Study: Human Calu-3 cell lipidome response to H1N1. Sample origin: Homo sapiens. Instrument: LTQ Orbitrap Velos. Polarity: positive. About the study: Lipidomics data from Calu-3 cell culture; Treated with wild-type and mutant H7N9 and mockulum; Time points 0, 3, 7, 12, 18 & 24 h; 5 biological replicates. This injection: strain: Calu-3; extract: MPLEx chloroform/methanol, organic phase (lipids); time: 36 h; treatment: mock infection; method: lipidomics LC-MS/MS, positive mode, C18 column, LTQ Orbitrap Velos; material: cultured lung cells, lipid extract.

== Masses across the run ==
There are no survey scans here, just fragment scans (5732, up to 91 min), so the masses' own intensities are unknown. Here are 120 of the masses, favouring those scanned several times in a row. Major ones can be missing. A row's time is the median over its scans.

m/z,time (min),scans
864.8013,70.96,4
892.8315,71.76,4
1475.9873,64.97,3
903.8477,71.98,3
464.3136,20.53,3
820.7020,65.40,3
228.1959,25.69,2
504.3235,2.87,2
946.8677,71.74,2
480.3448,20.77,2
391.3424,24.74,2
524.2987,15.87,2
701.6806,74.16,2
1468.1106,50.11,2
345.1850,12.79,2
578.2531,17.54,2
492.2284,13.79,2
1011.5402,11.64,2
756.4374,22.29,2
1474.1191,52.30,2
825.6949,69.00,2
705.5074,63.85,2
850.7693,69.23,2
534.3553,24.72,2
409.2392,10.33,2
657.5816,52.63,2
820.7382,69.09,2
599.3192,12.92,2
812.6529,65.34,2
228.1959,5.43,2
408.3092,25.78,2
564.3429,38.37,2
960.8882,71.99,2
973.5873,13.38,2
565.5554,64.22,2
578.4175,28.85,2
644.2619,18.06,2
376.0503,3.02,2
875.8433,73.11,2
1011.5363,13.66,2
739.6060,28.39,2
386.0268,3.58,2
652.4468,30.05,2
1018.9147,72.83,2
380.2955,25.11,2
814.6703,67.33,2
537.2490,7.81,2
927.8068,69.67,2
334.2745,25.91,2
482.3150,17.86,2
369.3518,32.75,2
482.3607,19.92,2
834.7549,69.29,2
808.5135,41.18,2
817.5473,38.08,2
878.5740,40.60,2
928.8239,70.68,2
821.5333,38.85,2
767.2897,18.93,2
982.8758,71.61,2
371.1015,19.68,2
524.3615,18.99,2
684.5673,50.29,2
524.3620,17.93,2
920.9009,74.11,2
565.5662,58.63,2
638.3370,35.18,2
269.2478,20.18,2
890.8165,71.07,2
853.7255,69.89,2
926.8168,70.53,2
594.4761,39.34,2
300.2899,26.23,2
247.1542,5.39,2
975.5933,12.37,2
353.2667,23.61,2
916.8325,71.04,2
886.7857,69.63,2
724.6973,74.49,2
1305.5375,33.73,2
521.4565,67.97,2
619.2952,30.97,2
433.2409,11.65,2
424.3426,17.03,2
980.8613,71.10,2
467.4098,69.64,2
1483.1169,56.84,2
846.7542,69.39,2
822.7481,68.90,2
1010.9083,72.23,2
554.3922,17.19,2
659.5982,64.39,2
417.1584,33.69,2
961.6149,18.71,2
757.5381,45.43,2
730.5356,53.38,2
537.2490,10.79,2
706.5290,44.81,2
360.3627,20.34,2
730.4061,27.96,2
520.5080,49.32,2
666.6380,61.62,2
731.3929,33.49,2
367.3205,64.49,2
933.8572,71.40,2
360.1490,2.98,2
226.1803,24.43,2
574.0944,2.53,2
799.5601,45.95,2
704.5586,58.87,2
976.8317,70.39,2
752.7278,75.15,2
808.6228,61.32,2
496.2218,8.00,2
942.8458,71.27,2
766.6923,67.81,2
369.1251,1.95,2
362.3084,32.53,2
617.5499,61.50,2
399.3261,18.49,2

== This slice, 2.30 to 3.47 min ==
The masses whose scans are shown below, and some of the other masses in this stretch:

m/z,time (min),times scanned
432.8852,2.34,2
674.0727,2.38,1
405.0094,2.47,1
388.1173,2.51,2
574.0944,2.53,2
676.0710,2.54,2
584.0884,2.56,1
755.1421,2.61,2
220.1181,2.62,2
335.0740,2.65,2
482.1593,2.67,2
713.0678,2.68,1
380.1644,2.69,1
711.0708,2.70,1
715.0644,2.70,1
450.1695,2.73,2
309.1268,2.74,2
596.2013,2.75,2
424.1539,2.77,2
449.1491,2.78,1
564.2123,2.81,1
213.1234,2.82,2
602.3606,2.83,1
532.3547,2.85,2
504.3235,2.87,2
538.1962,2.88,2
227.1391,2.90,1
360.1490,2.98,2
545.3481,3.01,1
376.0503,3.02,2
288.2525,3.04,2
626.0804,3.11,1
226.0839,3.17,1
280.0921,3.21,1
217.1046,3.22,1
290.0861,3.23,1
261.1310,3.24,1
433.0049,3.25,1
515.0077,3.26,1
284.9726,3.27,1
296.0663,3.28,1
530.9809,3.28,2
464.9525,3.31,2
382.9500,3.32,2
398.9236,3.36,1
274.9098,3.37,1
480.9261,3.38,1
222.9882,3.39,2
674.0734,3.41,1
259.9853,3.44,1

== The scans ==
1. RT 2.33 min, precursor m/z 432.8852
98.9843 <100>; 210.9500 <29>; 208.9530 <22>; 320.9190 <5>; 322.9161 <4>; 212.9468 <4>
Reads as inorganic or metal-containing ion.

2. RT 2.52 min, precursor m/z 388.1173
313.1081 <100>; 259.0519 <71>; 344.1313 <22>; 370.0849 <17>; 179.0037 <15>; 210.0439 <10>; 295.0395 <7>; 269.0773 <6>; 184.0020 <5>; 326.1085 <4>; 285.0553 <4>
Tentatively O=C(O)CNC(=O)C(CS)NC(=O)CCC(NCc1ccco1)C(=O)O or a related isomer (C15H21N3O7S, [M+H]+). This scan alone may not settle the call.
Annotated peaks:
- m/z 313.1081 C13H19N3O4S+•
- m/z 295.0395 C12H11N2O5S+
- m/z 269.0773 C11H13N2O6+ (C4H9NOS lost)
- m/z 259.0519 C10H13NO5S+•
- m/z 210.0439 C6H12NO5S+ (C9H10N2O2 lost)
- m/z 179.0037 C8H5NO2S+•

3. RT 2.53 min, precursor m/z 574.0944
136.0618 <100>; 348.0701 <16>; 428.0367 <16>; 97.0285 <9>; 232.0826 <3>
C16H26N5O14P2+; most likely C16H25N5O14P2 as [M+H]+. No structure assigned. Class: Purine nucleotides.
Candidates for C16H25N5O14P2 [M+H]+, with the chance of each:
- CC1OC(OP(=O)(O)OP(=O)(O)OCC2OC(n3cnc4c(N)ncnc43)C(O)C2O)C(O)C(O)C1O 0.17
- CC(OP(=O)(OCC1OC(n2cnc3c(N)ncnc32)C(O)C1O)OP(=O)(O)O)C(O)C(O)C(O)C=O 0.04
- none of these 0.79
Annotated peaks:
- m/z 428.0367 C10H16N5O10P2+ (C6H10O4 lost)
- m/z 136.0618 C5H6N5+
- m/z 97.0285 C5H5O2+

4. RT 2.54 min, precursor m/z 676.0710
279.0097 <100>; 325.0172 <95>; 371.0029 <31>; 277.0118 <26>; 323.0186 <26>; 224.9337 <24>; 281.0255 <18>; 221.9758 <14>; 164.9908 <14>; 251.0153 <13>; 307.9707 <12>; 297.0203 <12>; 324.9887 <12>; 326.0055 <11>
No annotation.

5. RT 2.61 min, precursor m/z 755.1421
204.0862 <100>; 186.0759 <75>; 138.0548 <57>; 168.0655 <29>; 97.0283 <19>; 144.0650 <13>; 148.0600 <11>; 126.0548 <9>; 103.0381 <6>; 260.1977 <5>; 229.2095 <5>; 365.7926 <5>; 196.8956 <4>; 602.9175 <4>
Small ions: 168.0655 C8H10NO3+, 144.0650 C6H10NO3+, 138.0548 C7H8NO2+, 126.0548 C6H8NO2+, 97.0283 C5H5O2+.

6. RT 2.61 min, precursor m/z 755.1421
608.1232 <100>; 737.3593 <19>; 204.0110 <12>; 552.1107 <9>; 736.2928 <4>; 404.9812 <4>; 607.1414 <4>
Formula candidates: C28H36O22P+ 0.09.

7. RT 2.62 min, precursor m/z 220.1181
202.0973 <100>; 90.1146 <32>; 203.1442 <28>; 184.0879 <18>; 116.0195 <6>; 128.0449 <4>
Ion formula probably C9H18NO5+. Much of the strong signal is not assigned to this ion.

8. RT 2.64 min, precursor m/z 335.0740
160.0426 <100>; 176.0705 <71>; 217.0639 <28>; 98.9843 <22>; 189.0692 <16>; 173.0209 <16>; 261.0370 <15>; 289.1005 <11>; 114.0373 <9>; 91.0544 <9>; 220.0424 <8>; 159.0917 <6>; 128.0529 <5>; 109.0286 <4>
Precursor loses C6H10O5 to 173.0209. Small ions: 91.0544 C7H7+.

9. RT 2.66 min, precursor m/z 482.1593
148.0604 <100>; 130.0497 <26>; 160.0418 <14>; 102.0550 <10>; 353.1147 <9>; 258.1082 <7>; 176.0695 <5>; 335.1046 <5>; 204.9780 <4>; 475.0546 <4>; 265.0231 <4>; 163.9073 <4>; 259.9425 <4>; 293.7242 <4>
Small ions: 130.0497 C5H8NO3+, 102.0550 C4H8NO2+.

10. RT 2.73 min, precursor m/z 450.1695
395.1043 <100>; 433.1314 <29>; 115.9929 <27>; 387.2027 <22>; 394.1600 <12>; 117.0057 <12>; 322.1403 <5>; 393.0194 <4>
Formula candidates: C21H28N3O6S+ 0.09.

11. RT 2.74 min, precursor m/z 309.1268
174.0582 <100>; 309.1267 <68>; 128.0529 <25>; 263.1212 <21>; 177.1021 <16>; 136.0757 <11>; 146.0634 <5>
[M+H]+ of C15H20N2O3S, probably benzylpenilloic acid, CC1(C)SC(CNC(=O)Cc2ccccc2)NC1C(=O)O. Class: Carboxylic acids and derivatives.
Candidates for C15H20N2O3S [M+H]+, with the chance of each:
- benzylpenilloic acid, CC1(C)SC(CNC(=O)Cc2ccccc2)NC1C(=O)O 0.78
- none of these 0.22
Annotated peaks:
- m/z 309.1267 precursor
- m/z 263.1212 C14H19N2OS+ (CH2O2 lost)
- m/z 177.1021 C10H13N2O+ (C5H8O2S lost)
- m/z 174.0582 C7H12NO2S+ (piece *CC1NC(C(=O)O)C(C)(C)S1)
- m/z 146.0634 C6H12NOS+ (C9H9NO2 lost)
- m/z 136.0757 C8H10NO+ (piece *NC(=O)Cc1ccccc1)
- m/z 128.0529 C6H10NS+ (C9H11NO3 lost)

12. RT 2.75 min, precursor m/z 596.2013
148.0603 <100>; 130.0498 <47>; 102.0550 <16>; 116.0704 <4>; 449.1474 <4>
Small ions: 130.0498 C5H8NO3+, 102.0550 C4H8NO2+.

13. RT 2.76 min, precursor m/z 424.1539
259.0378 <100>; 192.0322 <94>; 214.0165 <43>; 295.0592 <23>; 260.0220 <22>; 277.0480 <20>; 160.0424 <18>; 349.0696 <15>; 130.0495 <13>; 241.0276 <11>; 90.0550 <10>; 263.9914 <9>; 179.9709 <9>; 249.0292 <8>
Formula candidates: C19H26N3O6S+ 0.34. Small ions: 130.0495 C5H8NO3+, 90.0550 C3H8NO2+.

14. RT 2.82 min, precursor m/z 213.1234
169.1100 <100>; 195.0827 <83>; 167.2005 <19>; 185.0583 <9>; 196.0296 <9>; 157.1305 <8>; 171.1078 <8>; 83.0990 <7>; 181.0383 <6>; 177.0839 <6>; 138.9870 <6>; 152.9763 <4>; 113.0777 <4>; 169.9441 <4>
Ion formula probably C10H17N2O3+. Much of the strong signal is not assigned to this ion.

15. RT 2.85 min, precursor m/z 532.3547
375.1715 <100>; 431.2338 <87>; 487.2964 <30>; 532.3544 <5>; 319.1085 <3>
Formula candidates: C31H51NO4P+ 0.78. If right, neutral C31H50NO4P, [M+H]+. Assuming C31H51NO4P+: fragment formulas: 487.2964 C29H44O4P+, 431.2338 C25H36O4P+, 375.1715 C21H28O4P+. Precursor loses C2H7N to 487.2964.

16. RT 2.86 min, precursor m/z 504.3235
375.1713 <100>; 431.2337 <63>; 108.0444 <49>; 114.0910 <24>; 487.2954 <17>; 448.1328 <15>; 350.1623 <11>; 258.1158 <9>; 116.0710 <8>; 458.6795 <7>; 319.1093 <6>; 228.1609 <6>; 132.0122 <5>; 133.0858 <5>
Ion formula probably C29H47NO4P+.
Annotated peaks:
- m/z 487.2954 C29H44O4P+ (NH3 lost)
- m/z 431.2337 C25H36O4P+ (C4H11N lost)
- m/z 375.1713 C21H28O4P+ (C8H19N lost)
- m/z 319.1093 C17H20O4P+ (C12H27N lost)

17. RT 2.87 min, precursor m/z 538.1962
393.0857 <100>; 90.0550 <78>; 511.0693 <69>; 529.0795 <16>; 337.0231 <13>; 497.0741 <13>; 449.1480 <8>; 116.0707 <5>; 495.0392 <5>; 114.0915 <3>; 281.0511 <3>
Small ions: 116.0707 C5H10NO2+, 90.0550 C3H8NO2+.

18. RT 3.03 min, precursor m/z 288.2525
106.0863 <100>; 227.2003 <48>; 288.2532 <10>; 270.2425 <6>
Likely Lauryl diethanolamide, CCCCCCCCCCCC(=O)N(CCO)CCO or a close isomer (C16H33NO3, [M+H]+). Class: Fatty Acyls.
Candidates for C16H33NO3 [M+H]+, with the chance of each:
- Lauryl diethanolamide, CCCCCCCCCCCC(=O)N(CCO)CCO 0.43
- none of these 0.57
Annotated peaks:
- m/z 288.2532 precursor
- m/z 270.2425 C16H32NO2+ (H2O lost)
- m/z 227.2003 C14H27O2+ (C2H7NO lost)
- m/z 106.0863 C4H12NO2+ (C12H22O lost)

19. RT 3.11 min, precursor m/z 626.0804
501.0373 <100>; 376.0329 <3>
Formula candidates: C19H25NNaO21+ 0.08.

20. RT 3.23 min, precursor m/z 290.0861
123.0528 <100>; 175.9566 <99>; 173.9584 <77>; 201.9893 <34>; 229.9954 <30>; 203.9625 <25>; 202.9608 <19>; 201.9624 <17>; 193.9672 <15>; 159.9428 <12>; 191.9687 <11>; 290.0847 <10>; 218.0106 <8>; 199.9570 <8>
Ion formula probably C10H13N5NaO4+. Another ion of the same compound would help confirm this. Much of the strong signal is not assigned to this ion.

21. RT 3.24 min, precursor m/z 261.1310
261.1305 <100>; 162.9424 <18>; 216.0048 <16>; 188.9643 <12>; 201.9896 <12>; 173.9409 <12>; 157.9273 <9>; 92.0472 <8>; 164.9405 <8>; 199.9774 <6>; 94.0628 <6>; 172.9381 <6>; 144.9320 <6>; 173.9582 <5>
Ion formula probably C10H22NaO6+. Another ion of the same compound would help confirm this.

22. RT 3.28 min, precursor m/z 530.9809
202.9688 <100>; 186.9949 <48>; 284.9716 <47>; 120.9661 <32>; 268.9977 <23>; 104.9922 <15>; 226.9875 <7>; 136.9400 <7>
Reads as inorganic or metal-containing ion.

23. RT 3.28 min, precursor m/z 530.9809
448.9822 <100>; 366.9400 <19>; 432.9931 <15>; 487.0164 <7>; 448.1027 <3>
Reads as inorganic or metal-containing ion.

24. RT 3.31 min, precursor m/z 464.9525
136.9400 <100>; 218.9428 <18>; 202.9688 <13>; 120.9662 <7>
Reads as inorganic or metal-containing ion.

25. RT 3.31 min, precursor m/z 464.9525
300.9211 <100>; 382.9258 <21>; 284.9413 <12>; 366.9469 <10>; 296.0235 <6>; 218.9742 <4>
Reads as inorganic or metal-containing ion.

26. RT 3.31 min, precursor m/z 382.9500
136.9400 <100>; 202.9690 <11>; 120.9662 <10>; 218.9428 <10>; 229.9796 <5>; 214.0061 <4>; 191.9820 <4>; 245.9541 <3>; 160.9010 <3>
Reads as inorganic or metal-containing ion.

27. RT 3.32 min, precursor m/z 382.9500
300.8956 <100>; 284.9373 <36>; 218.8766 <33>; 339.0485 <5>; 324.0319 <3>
Reads as inorganic or metal-containing ion.

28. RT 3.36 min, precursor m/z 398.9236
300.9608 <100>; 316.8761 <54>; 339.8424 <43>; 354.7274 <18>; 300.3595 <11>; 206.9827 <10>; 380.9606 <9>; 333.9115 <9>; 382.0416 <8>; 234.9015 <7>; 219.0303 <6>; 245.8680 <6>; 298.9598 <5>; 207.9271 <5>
Reads as inorganic or metal-containing ion.

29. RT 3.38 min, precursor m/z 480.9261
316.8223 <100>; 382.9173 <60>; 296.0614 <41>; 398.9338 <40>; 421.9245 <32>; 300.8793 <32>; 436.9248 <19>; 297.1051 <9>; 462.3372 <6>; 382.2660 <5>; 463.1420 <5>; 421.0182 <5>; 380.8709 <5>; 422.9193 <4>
Reads as inorganic or metal-containing ion.

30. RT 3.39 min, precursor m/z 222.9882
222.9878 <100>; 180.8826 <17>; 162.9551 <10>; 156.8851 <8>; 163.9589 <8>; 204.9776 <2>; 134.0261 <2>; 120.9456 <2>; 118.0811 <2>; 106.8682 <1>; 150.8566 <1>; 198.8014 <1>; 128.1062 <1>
Reads as inorganic or metal-containing ion.

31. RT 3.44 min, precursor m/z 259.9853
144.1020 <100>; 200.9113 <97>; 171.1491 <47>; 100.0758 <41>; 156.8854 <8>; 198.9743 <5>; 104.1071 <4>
Precursor loses C3H9N to 200.9113.

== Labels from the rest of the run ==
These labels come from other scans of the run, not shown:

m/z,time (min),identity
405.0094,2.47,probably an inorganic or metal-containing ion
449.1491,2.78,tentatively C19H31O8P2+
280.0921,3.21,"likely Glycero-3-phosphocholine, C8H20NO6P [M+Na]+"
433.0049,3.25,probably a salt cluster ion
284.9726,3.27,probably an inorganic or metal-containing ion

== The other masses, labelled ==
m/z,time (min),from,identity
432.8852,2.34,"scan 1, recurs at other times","probably an inorganic or metal-containing ion (perhaps background, or a peak's tail)"
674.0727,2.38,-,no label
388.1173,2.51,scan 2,"tentatively O=C(O)CNC(=O)C(CS)NC(=O)CCC(NCc1ccco1)C(=O)O or an isomer, C15H21N3O7S [M+H]+"
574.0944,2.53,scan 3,probably C16H25N5O14P2 [M+H]+
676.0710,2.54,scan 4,no label
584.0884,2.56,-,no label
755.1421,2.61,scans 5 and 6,no label
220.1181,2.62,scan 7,tentatively C9H18NO5+ (the spectrum may be mixed)
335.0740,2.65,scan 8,no label
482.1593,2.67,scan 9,no label
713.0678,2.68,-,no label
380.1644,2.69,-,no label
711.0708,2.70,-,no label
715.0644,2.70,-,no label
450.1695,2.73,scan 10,no label
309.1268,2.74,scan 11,"likely benzylpenilloic acid, C15H20N2O3S [M+H]+"
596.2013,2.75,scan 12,no label
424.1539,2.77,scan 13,no label
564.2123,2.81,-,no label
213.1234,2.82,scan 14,tentatively C10H17N2O3+ (the spectrum may be mixed)
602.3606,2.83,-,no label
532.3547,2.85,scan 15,no label
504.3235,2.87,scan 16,tentatively C29H47NO4P+
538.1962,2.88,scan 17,no label
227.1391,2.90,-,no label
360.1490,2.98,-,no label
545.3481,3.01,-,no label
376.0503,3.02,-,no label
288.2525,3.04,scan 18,"likely Lauryl diethanolamide or an isomer, C16H33NO3 [M+H]+, usually a lab contaminant"
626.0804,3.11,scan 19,no label
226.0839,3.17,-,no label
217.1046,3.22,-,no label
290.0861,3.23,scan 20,tentatively C10H13N5NaO4+ (the spectrum may be mixed)
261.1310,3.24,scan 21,tentatively C10H22NaO6+
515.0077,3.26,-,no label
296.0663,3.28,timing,probably [M+K]+ of the molecule that gives 280.0921 (likely Glycero-3-phosphocholine)
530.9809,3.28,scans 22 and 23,probably an inorganic or metal-containing ion
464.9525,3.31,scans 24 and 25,probably an inorganic or metal-containing ion
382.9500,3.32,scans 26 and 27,probably an inorganic or metal-containing ion
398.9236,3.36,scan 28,probably an inorganic or metal-containing ion
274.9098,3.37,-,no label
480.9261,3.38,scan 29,probably an inorganic or metal-containing ion
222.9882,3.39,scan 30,probably an inorganic or metal-containing ion
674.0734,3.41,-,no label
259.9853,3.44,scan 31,no label

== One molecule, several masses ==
- At 3.21 min, 2 masses probably come from one molecule, likely Glycero-3-phosphocholine (C8H20NO6P): 280.0921 [M+Na]+ and 296.0663 [M+K]+.